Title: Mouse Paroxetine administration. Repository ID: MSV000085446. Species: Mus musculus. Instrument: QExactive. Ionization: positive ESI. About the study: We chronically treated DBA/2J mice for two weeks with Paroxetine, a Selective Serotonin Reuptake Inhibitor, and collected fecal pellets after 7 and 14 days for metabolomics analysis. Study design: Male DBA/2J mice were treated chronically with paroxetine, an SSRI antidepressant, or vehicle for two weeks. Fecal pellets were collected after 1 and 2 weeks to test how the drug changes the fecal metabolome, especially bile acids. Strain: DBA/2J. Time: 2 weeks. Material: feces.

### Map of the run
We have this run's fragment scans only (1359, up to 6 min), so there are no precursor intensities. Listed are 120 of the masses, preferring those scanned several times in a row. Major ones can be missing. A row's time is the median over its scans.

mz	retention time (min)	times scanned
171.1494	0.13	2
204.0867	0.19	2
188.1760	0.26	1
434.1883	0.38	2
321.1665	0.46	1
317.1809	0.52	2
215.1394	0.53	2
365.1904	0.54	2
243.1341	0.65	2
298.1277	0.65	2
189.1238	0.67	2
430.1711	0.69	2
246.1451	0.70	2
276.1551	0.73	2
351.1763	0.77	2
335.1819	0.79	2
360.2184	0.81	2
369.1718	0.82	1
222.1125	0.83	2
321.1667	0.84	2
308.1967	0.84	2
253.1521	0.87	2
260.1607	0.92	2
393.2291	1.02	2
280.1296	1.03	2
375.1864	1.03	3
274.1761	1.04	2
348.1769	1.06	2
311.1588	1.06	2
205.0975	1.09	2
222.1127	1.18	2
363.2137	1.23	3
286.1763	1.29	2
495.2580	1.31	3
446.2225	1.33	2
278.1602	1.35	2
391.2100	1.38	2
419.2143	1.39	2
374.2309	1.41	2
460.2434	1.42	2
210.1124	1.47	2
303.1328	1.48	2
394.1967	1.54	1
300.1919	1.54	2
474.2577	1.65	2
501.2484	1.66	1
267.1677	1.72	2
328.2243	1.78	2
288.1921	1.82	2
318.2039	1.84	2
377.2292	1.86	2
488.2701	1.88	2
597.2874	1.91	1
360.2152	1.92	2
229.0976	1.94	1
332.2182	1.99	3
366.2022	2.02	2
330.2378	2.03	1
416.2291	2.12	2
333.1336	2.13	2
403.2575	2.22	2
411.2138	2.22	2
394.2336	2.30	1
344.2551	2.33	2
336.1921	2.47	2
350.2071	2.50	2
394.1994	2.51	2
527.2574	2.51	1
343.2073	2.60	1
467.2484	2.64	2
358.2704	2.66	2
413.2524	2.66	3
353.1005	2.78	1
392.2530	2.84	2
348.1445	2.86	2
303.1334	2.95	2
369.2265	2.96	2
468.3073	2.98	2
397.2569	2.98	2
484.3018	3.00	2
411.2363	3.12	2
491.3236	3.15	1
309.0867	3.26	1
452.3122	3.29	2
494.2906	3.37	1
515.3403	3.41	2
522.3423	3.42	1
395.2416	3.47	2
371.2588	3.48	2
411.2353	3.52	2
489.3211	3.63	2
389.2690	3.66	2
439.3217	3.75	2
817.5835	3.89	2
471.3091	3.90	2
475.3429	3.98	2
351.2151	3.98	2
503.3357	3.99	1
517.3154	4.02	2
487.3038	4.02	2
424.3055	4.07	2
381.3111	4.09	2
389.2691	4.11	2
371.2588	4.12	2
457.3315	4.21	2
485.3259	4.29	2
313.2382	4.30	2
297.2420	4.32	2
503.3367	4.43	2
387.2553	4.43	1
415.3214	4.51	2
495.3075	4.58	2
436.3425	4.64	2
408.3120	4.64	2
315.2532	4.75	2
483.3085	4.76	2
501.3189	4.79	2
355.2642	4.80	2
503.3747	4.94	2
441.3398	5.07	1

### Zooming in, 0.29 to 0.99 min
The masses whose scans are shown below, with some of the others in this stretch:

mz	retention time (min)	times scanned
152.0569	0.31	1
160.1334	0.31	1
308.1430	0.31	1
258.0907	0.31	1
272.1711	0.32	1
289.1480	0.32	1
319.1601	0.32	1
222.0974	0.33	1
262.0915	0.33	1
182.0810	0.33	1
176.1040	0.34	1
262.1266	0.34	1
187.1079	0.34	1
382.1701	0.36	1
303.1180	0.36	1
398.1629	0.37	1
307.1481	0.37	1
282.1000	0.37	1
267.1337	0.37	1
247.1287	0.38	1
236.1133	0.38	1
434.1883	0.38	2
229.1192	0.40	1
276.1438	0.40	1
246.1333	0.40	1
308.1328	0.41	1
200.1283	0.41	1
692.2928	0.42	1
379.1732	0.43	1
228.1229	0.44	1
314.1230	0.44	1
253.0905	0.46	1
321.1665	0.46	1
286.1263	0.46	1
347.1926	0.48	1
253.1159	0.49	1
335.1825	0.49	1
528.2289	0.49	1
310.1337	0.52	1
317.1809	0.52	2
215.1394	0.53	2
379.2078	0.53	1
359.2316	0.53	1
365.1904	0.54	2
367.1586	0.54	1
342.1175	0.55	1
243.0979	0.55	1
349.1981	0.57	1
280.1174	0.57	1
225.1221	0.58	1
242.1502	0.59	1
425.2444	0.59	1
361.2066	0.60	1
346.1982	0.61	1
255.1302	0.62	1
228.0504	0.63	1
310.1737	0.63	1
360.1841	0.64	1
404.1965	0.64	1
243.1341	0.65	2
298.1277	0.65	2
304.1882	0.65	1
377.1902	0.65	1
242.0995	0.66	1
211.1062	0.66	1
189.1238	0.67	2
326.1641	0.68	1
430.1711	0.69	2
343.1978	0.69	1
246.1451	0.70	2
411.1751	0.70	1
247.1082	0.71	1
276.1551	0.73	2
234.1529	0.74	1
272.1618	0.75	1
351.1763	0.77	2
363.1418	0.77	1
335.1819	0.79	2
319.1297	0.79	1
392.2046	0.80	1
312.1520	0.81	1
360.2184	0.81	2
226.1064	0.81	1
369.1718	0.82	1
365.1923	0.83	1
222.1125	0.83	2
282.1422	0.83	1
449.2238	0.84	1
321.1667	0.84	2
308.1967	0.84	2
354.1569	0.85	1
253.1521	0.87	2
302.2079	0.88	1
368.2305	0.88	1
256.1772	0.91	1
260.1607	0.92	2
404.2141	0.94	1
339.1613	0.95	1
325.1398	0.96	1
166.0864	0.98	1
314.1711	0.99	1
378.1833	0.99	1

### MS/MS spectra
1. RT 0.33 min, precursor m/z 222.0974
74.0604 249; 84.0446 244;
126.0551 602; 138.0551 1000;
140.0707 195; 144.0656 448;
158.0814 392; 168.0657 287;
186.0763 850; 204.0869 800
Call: Ion C8H16NO6+, likely [M+H]+ of C8H15NO6; structure open. Class: Organooxygen compounds.
Assigned peaks: 74.0604 C3H8NO+ (loss of C5H8O5); 84.0446 C4H6NO+ (loss of C4H10O5); 126.0551 C6H8NO2+; 138.0551 C7H8NO2+; 140.0707 C7H10NO2+; 144.0656 C6H10NO3+ (loss of C2H6O3); 158.0814 C7H12NO3+ (loss of CH2O2 + H2O); 168.0657 C8H10NO3+ (loss of 3 H2O); 186.0763 C8H12NO4+ (loss of 2 H2O); 204.0869 C8H14NO5+ (loss of H2O)
Ranked candidates for C8H15NO6 [M+H]+: N-Acetyl-D-Mannosamine, CC(=O)NC(C=O)C(O)C(O)C(O)CO (0.11); N-acetylglucosamine, CC(=O)NC1C(O)OC(CO)C(O)C1O (0.10); CN(C=O)C1C(O)OC(CO)C(O)C1O (0.04); not listed (0.75)

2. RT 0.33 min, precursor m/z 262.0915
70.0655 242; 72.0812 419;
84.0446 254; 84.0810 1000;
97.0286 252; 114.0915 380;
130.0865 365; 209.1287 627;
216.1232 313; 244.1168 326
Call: Ion C10H16NO7+, likely [M+H]+ of C10H15NO7; structure open.
Assigned peaks: 70.0655 C4H8N+ (loss of C6H8O7); 72.0812 C4H10N+ (loss of C6H6O7); 84.0446 C4H6NO+ (loss of C6H10O6); 84.0810 C5H10N+ (loss of C5H6O7); 97.0286 C5H5O2+ (loss of C5H11NO5); 114.0915 C6H12NO+ (loss of C4H4O6); 130.0865 C6H12NO2+ (loss of C4H4O5)

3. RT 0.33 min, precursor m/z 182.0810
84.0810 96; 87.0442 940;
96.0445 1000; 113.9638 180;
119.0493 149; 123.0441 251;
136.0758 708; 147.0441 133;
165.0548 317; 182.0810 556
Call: The ion is C9H12NO3+. Possibly formed in the source.
Assigned peaks: 84.0810 C5H10N+ (loss of C4H2O3); 87.0442 C4H7O2+ (loss of C5H5NO); 96.0445 C5H6NO+ (loss of C4H6O2); 119.0493 C8H7O+ (loss of CH5NO2); 123.0441 C7H7O2+ (loss of C2H5NO); 136.0758 C8H10NO+ (loss of CH2O2); 147.0441 C9H7O2+ (loss of H2O + NH3); 165.0548 C9H9O3+ (loss of NH3); 182.0810 C9H12NO3+ (precursor)

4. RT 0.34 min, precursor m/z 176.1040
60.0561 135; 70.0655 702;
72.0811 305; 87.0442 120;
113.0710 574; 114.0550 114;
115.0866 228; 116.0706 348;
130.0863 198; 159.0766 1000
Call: [M+H]+ of C6H13N3O3. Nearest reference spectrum Citrulline, NC(=O)NCCCC(N)C(=O)O; the fit is partial, so an isomer is as likely.
Assigned peaks: 70.0655 C4H8N+ (loss of C2H6N2O3); 113.0710 C5H9N2O+ (loss of CH5NO2); 114.0550 C5H8NO2+ (loss of CH6N2O); 115.0866 C5H11N2O+ (loss of CH3NO2); 116.0706 C5H10NO2+ (loss of CH4N2O); 159.0766 C6H11N2O3+ (loss of NH3)

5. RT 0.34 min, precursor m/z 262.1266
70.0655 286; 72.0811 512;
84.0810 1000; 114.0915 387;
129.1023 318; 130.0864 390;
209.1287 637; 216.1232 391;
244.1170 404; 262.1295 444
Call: The ion is C11H20NO6+.
Assigned peaks: 70.0655 C4H8N+ (loss of C7H12O6); 72.0811 C4H10N+ (loss of C7H10O6); 84.0810 C5H10N+ (loss of C6H10O6); 114.0915 C6H12NO+ (loss of C5H8O5); 130.0864 C6H12NO2+ (loss of C5H8O4); 216.1232 C10H18NO4+ (loss of CH2O2); 244.1170 C11H18NO5+ (loss of H2O); 262.1295 C11H20NO6+ (precursor)
Ranked candidates for C11H21NO7 [M+H-H2O]+: CC(C)C(N)C(=O)OCC(=O)C(O)C(O)C(O)CO (0.17); CC(C)C(NCC(=O)C(O)C(O)C(O)CO)C(=O)O (0.06); CC(C)C(N)C(=O)OCC1(O)OC(CO)C(O)C1O (0.03); not listed (0.74)

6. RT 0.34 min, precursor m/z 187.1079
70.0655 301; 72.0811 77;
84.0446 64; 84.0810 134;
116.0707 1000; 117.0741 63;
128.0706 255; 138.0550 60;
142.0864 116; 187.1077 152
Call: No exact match. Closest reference: H-thr-pro-oh, CC(O)C(N)C(=O)N1CCCC1C(=O)O ([M+H]+ 217.1183), shifted by -30.0106 (-CH2O). 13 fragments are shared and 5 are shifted. Likely C8H14N2O3, observed as [M+H]+. The scaffold is a hypothesis.
Assigned peaks: 70.0655 C4H8N+ (loss of C4H7NO3); 72.0811 C4H10N+ (loss of C4H5NO3); 84.0446 C4H6NO+ (loss of C4H9NO2); 84.0810 C5H10N+ (loss of C3H5NO3); 116.0707 C5H10NO2+ (loss of C3H5NO); 128.0706 C6H10NO2+ (loss of C2H5NO); 142.0864 C7H12NO2+ (loss of CH3NO); 187.1077 C8H15N2O3+ (precursor)

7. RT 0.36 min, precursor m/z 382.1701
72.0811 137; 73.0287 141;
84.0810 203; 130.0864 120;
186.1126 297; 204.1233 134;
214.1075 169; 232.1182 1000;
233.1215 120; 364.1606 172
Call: Ion C15H28NO10+, likely [M+H]+ of C15H27NO10; structure open.
Assigned peaks: 72.0811 C4H10N+; 73.0287 C3H5O2+; 84.0810 C5H10N+; 130.0864 C6H12NO2+; 186.1126 C9H16NO3+ (loss of C6H12O7); 204.1233 C9H18NO4+ (loss of C6H10O6); 214.1075 C10H16NO4+ (loss of C5H12O6); 232.1182 C10H18NO5+ (loss of C5H10O5); 364.1606 C15H26NO9+ (loss of H2O)

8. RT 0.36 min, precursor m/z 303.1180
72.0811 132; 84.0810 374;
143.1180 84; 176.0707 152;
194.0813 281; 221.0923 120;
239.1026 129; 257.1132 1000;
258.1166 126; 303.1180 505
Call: Ion C12H19N2O7+, likely [M+H]+ of C12H18N2O7; structure open.
Assigned peaks: 72.0811 C4H10N+; 84.0810 C5H10N+; 143.1180 C7H15N2O+ (loss of C5H4O6); 176.0707 C10H10NO2+; 194.0813 C10H12NO3+ (loss of C2H7NO4); 221.0923 C11H13N2O3+; 239.1026 C11H15N2O4+ (loss of CH2O2 + H2O); 257.1132 C11H17N2O5+ (loss of CH2O2); 303.1180 C12H19N2O7+ (precursor)

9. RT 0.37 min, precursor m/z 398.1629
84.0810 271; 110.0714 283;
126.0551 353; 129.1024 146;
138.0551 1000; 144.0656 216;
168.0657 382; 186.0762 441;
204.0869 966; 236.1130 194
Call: Ion C15H28NO11+, likely [M+H]+ of C15H27NO11; structure open.
Assigned peaks: 84.0810 C5H10N+; 126.0551 C6H8NO2+; 138.0551 C7H8NO2+; 144.0656 C6H10NO3+; 168.0657 C8H10NO3+; 186.0762 C8H12NO4+; 204.0869 C8H14NO5+ (loss of C7H14O6); 236.1130 C9H18NO6+ (loss of C6H10O5)
Ranked candidates for C15H27NO11 [M+H]+: COC1OC(CO)C(O)C(OC2OC(CO)C(O)C(O)C2O)C1NC(C)=O (0.16); beta-Galp-(1->4)-GlcpNAc-OMe, COC1OC(CO)C(OC2OC(CO)C(O)C(O)C2O)C(O)C1NC(C)=O (0.08); not listed (0.76)

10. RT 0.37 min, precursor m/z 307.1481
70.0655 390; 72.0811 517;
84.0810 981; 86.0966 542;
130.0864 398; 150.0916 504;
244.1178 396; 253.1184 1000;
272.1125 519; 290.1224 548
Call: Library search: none. No confident formula. Mass differences fit NH3 to 290.1224, H2O + NH3 to 272.1125. Fragments with one fitting formula: 86.0966 C5H12N+, 84.0810 C5H10N+, 72.0811 C4H10N+, 70.0655 C4H8N+. Commonly read as 86.0966 (leucine or isoleucine immonium), 84.0810 (lysine or pipecolate immonium), 70.0655 (proline immonium), though other structures fit.

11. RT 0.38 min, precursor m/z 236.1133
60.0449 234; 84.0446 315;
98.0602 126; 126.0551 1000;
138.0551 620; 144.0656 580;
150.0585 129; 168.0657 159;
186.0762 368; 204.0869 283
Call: The ion is C9H18NO6+. Class: Organooxygen compounds.
Assigned peaks: 60.0449 C2H6NO+ (loss of C7H12O5); 84.0446 C4H6NO+ (loss of C5H12O5); 98.0602 C5H8NO+ (loss of C4H10O5); 126.0551 C6H8NO2+; 138.0551 C7H8NO2+; 144.0656 C6H10NO3+ (loss of C3H8O3); 168.0657 C8H10NO3+; 186.0762 C8H12NO4+; 204.0869 C8H14NO5+ (loss of CH4O)

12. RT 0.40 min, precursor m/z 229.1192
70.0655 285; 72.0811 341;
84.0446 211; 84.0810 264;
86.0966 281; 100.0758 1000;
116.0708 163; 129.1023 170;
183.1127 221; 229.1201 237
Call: The ion is C10H17N2O4+.
Assigned peaks: 70.0655 C4H8N+ (loss of C6H9NO4); 72.0811 C4H10N+ (loss of C6H7NO4); 84.0446 C4H6NO+ (loss of C6H11NO3); 84.0810 C5H10N+ (loss of C5H7NO4); 86.0966 C5H12N+ (loss of C5H5NO4); 100.0758 C5H10NO+ (loss of C5H7NO3); 116.0708 C5H10NO2+ (loss of C5H7NO2); 183.1127 C9H15N2O2+ (loss of CH2O2); 229.1201 C10H17N2O4+ (precursor)
Ranked candidates for C10H16N2O4 [M+H]+: Pyroglutamylvaline, CC(C)C(NC(=O)C1CCC(=O)N1)C(=O)O (0.18); 3-(3,6-dioxo-5-propan-2-ylpiperazin-2-yl)propanoic acid, CC(C)C1NC(=O)C(CCC(=O)O)NC1=O (0.03); not listed (0.79)

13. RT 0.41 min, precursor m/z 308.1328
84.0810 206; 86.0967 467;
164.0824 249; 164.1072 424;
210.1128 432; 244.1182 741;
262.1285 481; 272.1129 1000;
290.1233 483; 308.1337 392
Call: Ion C12H22NO8+, likely [M+H]+ of C12H21NO8; structure open. Class: Carboxylic acids and derivatives.
Assigned peaks: 84.0810 C5H10N+; 86.0967 C5H12N+; 164.0824 C10H12O2+•; 164.1072 C10H14NO+; 210.1128 C11H16NO3+; 244.1182 C11H18NO5+ (loss of CH2O2 + H2O); 262.1285 C11H20NO6+ (loss of CH2O2); 272.1129 C12H18NO6+ (loss of 2 H2O); 290.1233 C12H20NO7+ (loss of H2O); 308.1337 C12H22NO8+ (precursor)
Ranked candidates for C12H21NO8 [M+H]+: CC(C)CC(NC(=O)C1OC(O)C(O)C(O)C1O)C(=O)O (in silico) (0.14); CCC(C)C(NC(=O)C1OC(O)C(O)C(O)C1O)C(=O)O (in silico) (0.03); not listed (0.83)

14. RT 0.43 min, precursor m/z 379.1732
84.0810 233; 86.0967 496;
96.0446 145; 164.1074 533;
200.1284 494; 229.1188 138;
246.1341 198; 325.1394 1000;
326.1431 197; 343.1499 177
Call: Ion C15H27N2O9+, likely [M+H]+ of C15H26N2O9; structure open.
Assigned peaks: 84.0810 C5H10N+; 86.0967 C5H12N+; 96.0446 C5H6NO+; 164.1074 C10H14NO+; 200.1284 C10H18NO3+ (loss of C5H9NO6); 229.1188 C10H17N2O4+ (loss of C5H10O5); 246.1341 C11H20NO5+ (loss of C4H7NO4); 325.1394 C15H21N2O6+ (loss of 3 H2O); 343.1499 C15H23N2O7+ (loss of 2 H2O)

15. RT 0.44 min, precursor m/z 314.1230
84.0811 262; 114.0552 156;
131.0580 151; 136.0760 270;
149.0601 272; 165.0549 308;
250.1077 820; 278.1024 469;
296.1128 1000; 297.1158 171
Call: Ion C14H20NO7+, likely [M+H]+ of C14H19NO7; structure open.
Assigned peaks: 84.0811 C5H10N+; 114.0552 C5H8NO2+; 136.0760 C8H10NO+ (loss of C6H10O6); 149.0601 C9H9O2+ (loss of C5H11NO5); 165.0549 C9H9O3+ (loss of C5H11NO4); 250.1077 C13H16NO4+ (loss of CH2O2 + H2O); 278.1024 C14H16NO5+ (loss of 2 H2O); 296.1128 C14H18NO6+ (loss of H2O)
Ranked candidates for C14H19NO7 [M+H]+: O=C(O)C(Cc1ccc(O)cc1)NCC1(O)OCC(O)C1O (in silico) (0.13); O=C(O)C(Cc1ccc(O)cc1)NCC(=O)C(O)C(O)CO (in silico) (0.06); not listed (0.81)

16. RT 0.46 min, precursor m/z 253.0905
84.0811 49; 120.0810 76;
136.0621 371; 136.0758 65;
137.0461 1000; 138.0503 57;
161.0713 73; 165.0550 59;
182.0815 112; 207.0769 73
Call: Ion C10H13N4O4+, likely [M+H]+ of C10H12N4O4; structure open.
Assigned peaks: 84.0811 C5H10N+ (loss of C5H3N3O4); 136.0758 C8H10NO+ (loss of C2H3N3O3); 137.0461 C5H5N4O+ (loss of C5H8O3); 161.0713 C9H9N2O+ (loss of CH4N2O3); 182.0815 C9H12NO3+ (loss of CHN3O)
Ranked candidates for C10H12N4O4 [M+H]+: Deoxyinosine, O=c1[nH]cnc2c1ncn2C1CC(O)C(CO)O1 (0.19); O=c1[nH]cnc2c1ncn2C1OC(CO)CC1O (0.03); not listed (0.78)

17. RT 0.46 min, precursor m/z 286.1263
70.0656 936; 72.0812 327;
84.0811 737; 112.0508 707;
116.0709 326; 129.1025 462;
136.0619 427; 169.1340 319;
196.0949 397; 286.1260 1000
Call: The ion is C11H21NNaO6+. This ion alone may not settle the call.
Assigned peaks: 70.0656 C4H8N+; 72.0812 C4H10N+; 84.0811 C5H10N+; 116.0709 C5H10NO2+ (loss of C6H11NaO4); 196.0949 C8H15NNaO3+ (loss of C3H6O3); 286.1260 C11H21NNaO6+ (precursor)

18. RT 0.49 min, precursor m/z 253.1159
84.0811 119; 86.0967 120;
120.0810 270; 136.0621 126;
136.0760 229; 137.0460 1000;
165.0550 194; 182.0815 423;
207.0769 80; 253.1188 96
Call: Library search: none. No confident formula. Fragments with one fitting formula: 86.0967 C5H12N+, 84.0811 C5H10N+.

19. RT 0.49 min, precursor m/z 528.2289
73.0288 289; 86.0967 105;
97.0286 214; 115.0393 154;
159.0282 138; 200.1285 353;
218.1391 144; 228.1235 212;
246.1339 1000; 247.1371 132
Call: The ion is C21H38NO14+.
Assigned peaks: 73.0288 C3H5O2+; 86.0967 C5H12N+; 97.0286 C5H5O2+; 115.0393 C5H7O3+; 159.0282 C6H7O5+; 200.1285 C10H18NO3+; 218.1391 C10H20NO4+; 228.1235 C11H18NO4+; 246.1339 C11H20NO5+

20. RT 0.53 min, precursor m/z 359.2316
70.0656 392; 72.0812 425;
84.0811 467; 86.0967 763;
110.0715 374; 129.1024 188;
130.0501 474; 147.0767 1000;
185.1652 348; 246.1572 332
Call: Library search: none. Candidate ion formulas, none certain: C21H31N2O3+, score 0.12. Fragments with one fitting formula: 130.0501 C5H8NO3+, 86.0967 C5H12N+, 84.0811 C5H10N+, 72.0812 C4H10N+, 70.0656 C4H8N+. Commonly read as 86.0967 (leucine or isoleucine immonium), 84.0811 (lysine or pipecolate immonium), 70.0656 (proline immonium), though other structures fit.

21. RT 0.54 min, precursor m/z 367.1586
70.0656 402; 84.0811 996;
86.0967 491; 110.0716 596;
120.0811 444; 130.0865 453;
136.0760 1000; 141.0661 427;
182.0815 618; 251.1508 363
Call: Ion C16H23N4O6+, likely [M+H]+ of C16H22N4O6; structure open.
Assigned peaks: 70.0656 C4H8N+; 84.0811 C5H10N+; 86.0967 C5H12N+; 110.0716 C5H8N3+; 130.0865 C6H12NO2+; 136.0760 C8H10NO+; 141.0661 C6H9N2O2+; 182.0815 C9H12NO3+ (loss of C7H11N3O3)

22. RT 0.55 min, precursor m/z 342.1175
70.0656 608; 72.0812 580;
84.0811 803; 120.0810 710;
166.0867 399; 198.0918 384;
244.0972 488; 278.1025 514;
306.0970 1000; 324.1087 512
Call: Ion C15H20NO8+, likely [M+H]+ of C15H19NO8; structure open.
Assigned peaks: 70.0656 C4H8N+; 72.0812 C4H10N+; 84.0811 C5H10N+; 166.0867 C9H12NO2+ (loss of C6H8O6); 198.0918 C13H12NO+; 244.0972 C14H14NO3+; 278.1025 C14H16NO5+ (loss of CH2O2 + H2O); 306.0970 C15H16NO6+ (loss of 2 H2O); 324.1087 C15H18NO7+ (loss of H2O)
Ranked candidates for C15H19NO8 [M+H]+: O=C(O)C(Cc1ccccc1)NC(=O)C1OC(O)C(O)C(O)C1O (in silico) (0.15); O=CC(O)C(O)C(O)C(O)C(=O)NC(Cc1ccccc1)C(=O)O (in silico) (0.03); not listed (0.82)

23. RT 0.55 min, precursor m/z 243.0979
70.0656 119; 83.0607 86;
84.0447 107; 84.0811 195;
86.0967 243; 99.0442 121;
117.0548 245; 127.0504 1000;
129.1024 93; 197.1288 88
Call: C10H14N2O5, [M+H]+: Thymidine or an isomer (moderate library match). Cc1cn(C2CC(O)C(CO)O2)c(=O)[nH]c1=O.
Assigned peaks: 84.0447 C4H6NO+ (loss of C6H9NO4); 99.0442 C5H7O2+ (loss of C5H8N2O3); 117.0548 C5H9O3+ (loss of C5H6N2O2); 127.0504 C5H7N2O2+ (loss of C5H8O3)

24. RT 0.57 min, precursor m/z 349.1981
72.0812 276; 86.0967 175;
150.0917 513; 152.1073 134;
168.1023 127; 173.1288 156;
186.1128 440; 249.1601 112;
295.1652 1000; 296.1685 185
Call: Ion C15H29N2O7+, likely [M+H]+ of C15H28N2O7; structure open. Class: Carboxylic acids and derivatives.
Assigned peaks: 72.0812 C4H10N+; 86.0967 C5H12N+; 150.0917 C9H12NO+; 152.1073 C9H14NO+ (loss of C6H15NO6); 168.1023 C9H14NO2+ (loss of C6H15NO5); 173.1288 C8H17N2O2+ (loss of C7H12O5); 186.1128 C9H16NO3+ (loss of C6H13NO4); 249.1601 C14H21N2O2+; 295.1652 C15H23N2O4+ (loss of 3 H2O)

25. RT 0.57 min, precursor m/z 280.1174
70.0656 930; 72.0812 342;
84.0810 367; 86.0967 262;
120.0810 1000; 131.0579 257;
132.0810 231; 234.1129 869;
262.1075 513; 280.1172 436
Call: The ion is C14H18NO5+. Possibly formed in the source.
Assigned peaks: 70.0656 C4H8N+; 72.0812 C4H10N+; 84.0810 C5H10N+ (loss of C9H8O5); 86.0967 C5H12N+ (loss of C9H6O5); 132.0810 C9H10N+ (loss of C5H8O5); 234.1129 C13H16NO3+ (loss of CH2O2); 262.1075 C14H16NO4+ (loss of H2O); 280.1172 C14H18NO5+ (precursor)

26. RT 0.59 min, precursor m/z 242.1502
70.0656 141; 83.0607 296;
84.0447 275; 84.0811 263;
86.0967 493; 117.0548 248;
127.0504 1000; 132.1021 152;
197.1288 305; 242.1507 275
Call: The ion is C11H20N3O3+. Class: Carboxylic acids and derivatives.
Assigned peaks: 70.0656 C4H8N+ (loss of C7H12N2O3); 83.0607 C4H7N2+ (loss of C7H13NO3); 84.0447 C4H6NO+ (loss of C7H14N2O2); 84.0811 C5H10N+ (loss of C6H10N2O3); 86.0967 C5H12N+ (loss of C6H8N2O3); 117.0548 C5H9O3+ (loss of C6H11N3); 127.0504 C5H7N2O2+ (loss of C6H13NO); 132.1021 C6H14NO2+ (loss of C5H6N2O); 197.1288 C10H17N2O2+ (loss of CH3NO); 242.1507 C11H20N3O3+ (precursor)
Ranked candidates: CCC(C)C(NC(=O)C1CCC(N)=N1)C(=O)O as [M+H]+ (in silico) (0.15); Gln-Ile, CCC(C)C(NC(=O)C(N)CCC(N)=O)C(=O)O as [M+H-H2O]+ (0.08); CC(C)CC1NC(=O)C(CCC(N)=O)NC1=O as [M+H]+ (0.05); not listed (0.72)

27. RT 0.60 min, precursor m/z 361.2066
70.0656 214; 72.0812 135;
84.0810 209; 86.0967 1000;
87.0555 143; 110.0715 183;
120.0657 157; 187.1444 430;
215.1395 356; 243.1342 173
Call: [M+H]+ of C15H28N4O6; a weak lead is Leu-Gln-Thr, CC(C)CC(N)C(=O)NC(CCC(N)=O)C(=O)NC(C(=O)O)C(C)O or something close to it.
Assigned peaks: 70.0656 C4H8N+; 72.0812 C4H10N+; 84.0810 C5H10N+; 86.0967 C5H12N+; 87.0555 C3H7N2O+; 110.0715 C5H8N3+; 187.1444 C9H19N2O2+ (loss of C6H10N2O4); 215.1395 C10H19N2O3+ (loss of C5H10N2O3); 243.1342 C11H19N2O4+ (loss of C4H10N2O2)
Ranked candidates for C15H28N4O6 [M+H]+: Leu-Gln-Thr, CC(C)CC(N)C(=O)NC(CCC(N)=O)C(=O)NC(C(=O)O)C(C)O (0.33); Leu-Thr-Gln, CC(C)CC(N)C(=O)NC(C(=O)NC(CCC(N)=O)C(=O)O)C(C)O (0.05); Ile-Gln-Thr, CCC(C)C(N)C(=O)NC(CCC(N)=O)C(=O)NC(C(=O)O)C(C)O (0.05); not listed (0.57)

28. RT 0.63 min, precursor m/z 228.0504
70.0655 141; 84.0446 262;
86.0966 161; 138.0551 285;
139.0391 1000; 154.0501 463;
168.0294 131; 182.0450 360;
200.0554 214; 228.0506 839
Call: Ion C9H10NO6+, likely [M+H]+ of C9H9NO6; structure open.
Assigned peaks: 84.0446 C4H6NO+ (loss of C5H4O5); 138.0551 C7H8NO2+ (loss of C2H2O4); 139.0391 C7H7O3+ (loss of C2H3NO3); 154.0501 C7H8NO3+ (loss of C2H2O3); 168.0294 C7H6NO4+ (loss of C2H4O2); 182.0450 C8H8NO4+ (loss of CH2O2); 200.0554 C8H10NO5+ (loss of CO); 228.0506 C9H10NO6+ (precursor)

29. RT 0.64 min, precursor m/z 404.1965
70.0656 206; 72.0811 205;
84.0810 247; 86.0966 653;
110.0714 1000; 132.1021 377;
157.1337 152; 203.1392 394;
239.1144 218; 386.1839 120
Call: [M+H]+ of C19H25N5O5; a weak lead is CC(O)C(NC(=O)C(N)Cc1cnc[nH]1)C(=O)NC(Cc1ccccc1)C(=O)O or something close to it.
Assigned peaks: 70.0656 C4H8N+; 72.0811 C4H10N+; 84.0810 C5H10N+; 86.0966 C5H12N+; 110.0714 C5H8N3+; 132.1021 C6H14NO2+; 157.1337 C8H17N2O+; 203.1392 C9H19N2O3+; 239.1144 C10H15N4O3+ (loss of C9H11NO2); 386.1839 C19H24N5O4+ (loss of H2O)

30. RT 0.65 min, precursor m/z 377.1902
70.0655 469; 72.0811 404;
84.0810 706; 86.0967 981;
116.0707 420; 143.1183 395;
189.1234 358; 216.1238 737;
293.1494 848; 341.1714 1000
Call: Best ion formula, uncertain: C16H29N2O8+.
Assigned peaks: 70.0655 C4H8N+; 72.0811 C4H10N+; 84.0810 C5H10N+; 86.0967 C5H12N+; 116.0707 C5H10NO2+; 143.1183 C7H15N2O+; 189.1234 C8H17N2O3+ (loss of C8H12O5); 216.1238 C10H18NO4+ (loss of C6H11NO4); 293.1494 C15H21N2O4+; 341.1714 C16H25N2O6+ (loss of 2 H2O)

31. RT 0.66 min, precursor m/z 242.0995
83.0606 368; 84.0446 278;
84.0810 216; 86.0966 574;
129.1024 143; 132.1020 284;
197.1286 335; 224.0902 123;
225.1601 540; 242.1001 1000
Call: [M+Na]+ of C9H17NO5, probably pantothenic acid, CC(C)(CO)C(O)C(=O)NCCC(=O)O.

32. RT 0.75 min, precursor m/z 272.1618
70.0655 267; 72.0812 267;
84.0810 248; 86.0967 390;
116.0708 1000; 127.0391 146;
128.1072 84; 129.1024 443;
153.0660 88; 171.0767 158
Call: Ion C12H22N3O4+, likely [M+H]+ of C12H21N3O4; structure open.
Assigned peaks: 70.0655 C4H8N+; 72.0812 C4H10N+; 84.0810 C5H10N+ (loss of C7H12N2O4); 86.0967 C5H12N+ (loss of C7H10N2O4); 116.0708 C5H10NO2+ (loss of C7H12N2O2); 127.0391 C6H7O3+ (loss of C6H15N3O); 128.1072 C7H14NO+ (loss of C5H8N2O3); 153.0660 C7H9N2O2+ (loss of C5H13NO2); 171.0767 C7H11N2O3+ (loss of C5H11NO)
Ranked candidates for C12H21N3O4 [M+H]+: Gly-Val-Pro, CC(C)C(NC(=O)CN)C(=O)N1CCCC1C(=O)O (0.08); CCC(C)C(NC(N)=O)C(=O)N1CCCC1C(=O)O (in silico) (0.03); not listed (0.89)

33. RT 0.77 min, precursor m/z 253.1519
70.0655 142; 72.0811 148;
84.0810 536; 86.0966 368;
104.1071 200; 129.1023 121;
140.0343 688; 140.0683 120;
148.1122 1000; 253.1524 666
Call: Ion C11H22N2NaO3+, likely [M+Na]+ of C11H22N2O3; structure open. Class: Carboxylic acids and derivatives.
Assigned peaks: 70.0655 C4H8N+ (loss of C7H14NNaO3); 72.0811 C4H10N+ (loss of C7H12NNaO3); 84.0810 C5H10N+ (loss of C6H12NNaO3); 86.0966 C5H12N+ (loss of C6H10NNaO3); 104.1071 C5H14NO+ (loss of C6H8NNaO2); 140.0683 C5H11NNaO2+ (loss of C6H11NO); 148.1122 C10H14N+; 253.1524 C11H22N2NaO3+ (precursor)

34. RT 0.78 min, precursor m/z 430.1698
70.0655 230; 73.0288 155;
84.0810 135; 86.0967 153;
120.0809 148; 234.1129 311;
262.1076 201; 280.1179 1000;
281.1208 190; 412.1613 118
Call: Ion C19H28NO10+, likely [M+H]+ of C19H27NO10; structure open.
Assigned peaks: 70.0655 C4H8N+; 73.0288 C3H5O2+; 84.0810 C5H10N+; 86.0967 C5H12N+; 234.1129 C13H16NO3+ (loss of C6H12O7); 262.1076 C14H16NO4+ (loss of C5H12O6); 280.1179 C14H18NO5+ (loss of C5H10O5); 412.1613 C19H26NO9+ (loss of H2O)

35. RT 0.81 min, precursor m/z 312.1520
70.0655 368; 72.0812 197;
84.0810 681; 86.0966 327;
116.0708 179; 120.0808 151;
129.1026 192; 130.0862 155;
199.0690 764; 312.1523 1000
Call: Ion C12H23N3NaO5+, likely [M+Na]+ of C12H23N3O5; structure open.
Assigned peaks: 70.0655 C4H8N+; 72.0812 C4H10N+; 84.0810 C5H10N+; 86.0966 C5H12N+; 116.0708 C5H10NO2+ (loss of C7H13N2NaO3); 130.0862 C6H12NO2+ (loss of C6H11N2NaO3); 199.0690 C6H12N2NaO4+ (loss of C6H11NO); 312.1523 C12H23N3NaO5+ (precursor)

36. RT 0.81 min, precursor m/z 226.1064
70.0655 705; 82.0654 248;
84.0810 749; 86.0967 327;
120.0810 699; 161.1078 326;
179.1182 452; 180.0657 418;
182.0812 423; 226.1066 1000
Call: Best ion formula, uncertain: C11H16NO4+. This scan alone may not settle the call.
Assigned peaks: 70.0655 C4H8N+ (loss of C7H8O4); 82.0654 C5H8N+ (loss of C6H8O4); 84.0810 C5H10N+ (loss of C6H6O4); 86.0967 C5H12N+ (loss of C6H4O4); 180.0657 C9H10NO3+ (loss of C2H6O); 182.0812 C9H12NO3+ (loss of C2H4O); 226.1066 C11H16NO4+ (precursor)

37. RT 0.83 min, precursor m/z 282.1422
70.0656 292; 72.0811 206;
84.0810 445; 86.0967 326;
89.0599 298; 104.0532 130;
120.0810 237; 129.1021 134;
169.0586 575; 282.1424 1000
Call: Ion C11H21N3NaO4+, likely [M+Na]+ of C11H21N3O4; structure open. This ion alone may not settle the call.
Assigned peaks: 70.0656 C4H8N+; 72.0811 C4H10N+; 84.0810 C5H10N+ (loss of C6H11N2NaO4); 86.0967 C5H12N+ (loss of C6H9N2NaO4); 89.0599 C4H9O2+ (loss of C7H12N3NaO2); 169.0586 C5H10N2NaO3+ (loss of C6H11NO); 282.1424 C11H21N3NaO4+ (precursor)

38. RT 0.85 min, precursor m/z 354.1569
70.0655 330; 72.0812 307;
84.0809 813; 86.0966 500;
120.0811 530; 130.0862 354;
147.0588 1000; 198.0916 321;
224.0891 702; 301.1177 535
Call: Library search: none. No confident formula. Fragments with one fitting formula: 86.0966 C5H12N+, 84.0809 C5H10N+, 72.0812 C4H10N+, 70.0655 C4H8N+. Commonly read as 86.0966 (leucine or isoleucine immonium), 84.0809 (lysine or pipecolate immonium), 70.0655 (proline immonium), though other structures fit.

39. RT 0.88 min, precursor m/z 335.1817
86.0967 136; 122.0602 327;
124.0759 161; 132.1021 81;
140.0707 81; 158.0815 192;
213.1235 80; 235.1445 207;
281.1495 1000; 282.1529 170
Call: Ion C14H27N2O7+, likely [M+H]+ of C14H26N2O7; structure open.
Assigned peaks: 86.0967 C5H12N+; 122.0602 C7H8NO+; 124.0759 C7H10NO+; 132.1021 C6H14NO2+; 140.0707 C7H10NO2+ (loss of C7H17NO5); 158.0815 C7H12NO3+ (loss of C7H15NO4); 213.1235 C10H17N2O3+ (loss of C4H10O4); 235.1445 C13H19N2O2+; 281.1495 C14H21N2O4+ (loss of 3 H2O)

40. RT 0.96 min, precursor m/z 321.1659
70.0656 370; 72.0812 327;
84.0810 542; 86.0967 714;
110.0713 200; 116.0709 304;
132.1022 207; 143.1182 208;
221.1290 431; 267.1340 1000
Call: Ion C13H25N2O7+, likely [M+H]+ of C13H24N2O7; structure open.
Assigned peaks: 70.0656 C4H8N+; 72.0812 C4H10N+; 84.0810 C5H10N+; 86.0967 C5H12N+; 116.0709 C5H10NO2+; 132.1022 C6H14NO2+ (loss of C7H11NO5); 143.1182 C7H15N2O+ (loss of C6H10O6); 221.1290 C12H17N2O2+; 267.1340 C13H19N2O4+ (loss of 3 H2O)

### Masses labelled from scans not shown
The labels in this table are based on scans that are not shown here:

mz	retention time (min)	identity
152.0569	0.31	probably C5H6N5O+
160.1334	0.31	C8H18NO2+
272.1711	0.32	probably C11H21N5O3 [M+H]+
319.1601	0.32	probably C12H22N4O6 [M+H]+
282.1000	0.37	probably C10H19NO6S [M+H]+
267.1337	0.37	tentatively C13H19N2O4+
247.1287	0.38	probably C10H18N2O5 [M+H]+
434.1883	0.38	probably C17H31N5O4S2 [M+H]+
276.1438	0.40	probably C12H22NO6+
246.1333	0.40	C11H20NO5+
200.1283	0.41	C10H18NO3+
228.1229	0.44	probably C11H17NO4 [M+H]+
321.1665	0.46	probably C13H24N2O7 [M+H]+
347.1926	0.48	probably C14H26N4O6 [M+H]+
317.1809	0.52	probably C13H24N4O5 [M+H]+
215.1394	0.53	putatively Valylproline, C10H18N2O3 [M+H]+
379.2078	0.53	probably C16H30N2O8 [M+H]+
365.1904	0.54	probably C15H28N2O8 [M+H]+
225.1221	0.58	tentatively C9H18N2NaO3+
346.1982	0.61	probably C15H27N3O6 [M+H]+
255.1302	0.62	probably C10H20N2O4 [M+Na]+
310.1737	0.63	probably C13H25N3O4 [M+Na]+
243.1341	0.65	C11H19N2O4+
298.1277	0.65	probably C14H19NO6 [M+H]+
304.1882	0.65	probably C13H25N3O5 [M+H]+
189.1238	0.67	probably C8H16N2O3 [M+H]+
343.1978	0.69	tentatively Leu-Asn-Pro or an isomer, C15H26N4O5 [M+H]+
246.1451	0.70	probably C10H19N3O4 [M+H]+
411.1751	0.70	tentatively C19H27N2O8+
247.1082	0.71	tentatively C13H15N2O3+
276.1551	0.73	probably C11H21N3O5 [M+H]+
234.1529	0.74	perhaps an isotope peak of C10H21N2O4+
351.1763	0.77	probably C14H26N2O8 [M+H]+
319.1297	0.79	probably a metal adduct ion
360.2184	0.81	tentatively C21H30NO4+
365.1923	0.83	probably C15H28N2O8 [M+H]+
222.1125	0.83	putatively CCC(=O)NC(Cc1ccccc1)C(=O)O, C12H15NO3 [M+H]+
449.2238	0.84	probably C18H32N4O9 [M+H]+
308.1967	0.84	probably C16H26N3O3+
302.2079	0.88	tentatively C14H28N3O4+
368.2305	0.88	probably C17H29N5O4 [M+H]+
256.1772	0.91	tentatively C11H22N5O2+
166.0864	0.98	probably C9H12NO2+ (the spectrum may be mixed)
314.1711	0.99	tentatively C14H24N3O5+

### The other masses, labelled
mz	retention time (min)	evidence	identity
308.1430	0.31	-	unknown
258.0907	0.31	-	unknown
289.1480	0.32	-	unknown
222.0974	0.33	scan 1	probably C8H15NO6 [M+H]+
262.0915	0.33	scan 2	probably C10H15NO7 [M+H]+
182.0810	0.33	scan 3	C9H12NO3+
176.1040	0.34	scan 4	tentatively Citrulline or an isomer, C6H13N3O3 [M+H]+
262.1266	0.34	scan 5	C11H20NO6+
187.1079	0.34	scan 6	probably C8H14N2O3 [M+H]+
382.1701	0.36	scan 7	probably C15H27NO10 [M+H]+
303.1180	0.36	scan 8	probably C12H18N2O7 [M+H]+
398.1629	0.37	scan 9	probably C15H27NO11 [M+H]+
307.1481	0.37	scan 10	unknown
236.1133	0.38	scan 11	C9H18NO6+
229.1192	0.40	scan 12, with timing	probably [M+H-H2O]+ of the molecule that gives 247.1287 (C10H18N2O5)
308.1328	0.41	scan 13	probably C12H21NO8 [M+H]+
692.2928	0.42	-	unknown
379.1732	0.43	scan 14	probably C15H26N2O9 [M+H]+
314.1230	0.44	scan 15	probably C14H19NO7 [M+H]+
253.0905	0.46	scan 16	probably C10H12N4O4 [M+H]+
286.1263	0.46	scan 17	probably C11H21NNaO6+
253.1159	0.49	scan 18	unknown
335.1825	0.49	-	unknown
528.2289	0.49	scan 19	C21H38NO14+
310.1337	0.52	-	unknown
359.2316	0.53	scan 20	unknown
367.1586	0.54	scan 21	probably C16H22N4O6 [M+H]+
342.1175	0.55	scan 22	probably C15H19NO8 [M+H]+
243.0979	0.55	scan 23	tentatively Thymidine or an isomer, C10H14N2O5 [M+H]+
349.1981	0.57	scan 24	probably C15H28N2O7 [M+H]+
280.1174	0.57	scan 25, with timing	probably [M+H-H2O]+ of the molecule that gives 298.1277 (C14H19NO6)
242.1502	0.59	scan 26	C11H20N3O3+
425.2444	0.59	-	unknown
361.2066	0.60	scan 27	tentatively Leu-Gln-Thr or an isomer, C15H28N4O6 [M+H]+
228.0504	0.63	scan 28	probably C9H9NO6 [M+H]+
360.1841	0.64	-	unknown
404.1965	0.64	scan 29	tentatively CC(O)C(NC(=O)C(N)Cc1cnc[nH]1)C(=O)NC(Cc1ccccc1)C(=O)O or an isomer, C19H25N5O5 [M+H]+
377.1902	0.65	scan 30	tentatively C16H29N2O8+
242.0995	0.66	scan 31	likely pantothenic acid, C9H17NO5 [M+Na]+
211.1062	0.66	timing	probably [M+Na]+ of the molecule that gives 189.1238 (C8H16N2O3)
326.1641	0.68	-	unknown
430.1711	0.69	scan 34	probably C19H27NO10 [M+H]+
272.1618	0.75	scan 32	probably C12H21N3O4 [M+H]+
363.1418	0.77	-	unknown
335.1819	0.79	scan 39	probably C14H26N2O7 [M+H]+
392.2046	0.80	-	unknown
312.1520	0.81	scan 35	probably C12H23N3O5 [M+Na]+
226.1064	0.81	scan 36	tentatively C11H16NO4+
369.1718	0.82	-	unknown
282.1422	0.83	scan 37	probably C11H21N3O4 [M+Na]+
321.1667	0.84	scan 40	probably C13H24N2O7 [M+H]+
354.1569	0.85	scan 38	unknown
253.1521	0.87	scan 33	probably C11H22N2O3 [M+Na]+
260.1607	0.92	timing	probably [M+H]+ of the molecule that gives 282.1422 (C11H21N3O4)
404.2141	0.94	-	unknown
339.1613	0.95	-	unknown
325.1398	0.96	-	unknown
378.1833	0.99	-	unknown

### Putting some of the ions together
- At 0.38 min, 2 masses probably come from one molecule, C10H18N2O5: 247.1287 [M+H]+ and 229.1192 [M+H-H2O]+.
- At 0.65 min, 2 masses probably come from one molecule, C14H19NO6: 298.1277 [M+H]+ and 280.1174 [M+H-H2O]+.
- At 0.67 min, 2 masses probably come from one molecule, C8H16N2O3: 189.1238 [M+H]+ and 211.1062 [M+Na]+.
- At 0.83 min, 2 masses probably come from one molecule, C11H21N3O4: 282.1422 [M+Na]+ and 260.1607 [M+H]+.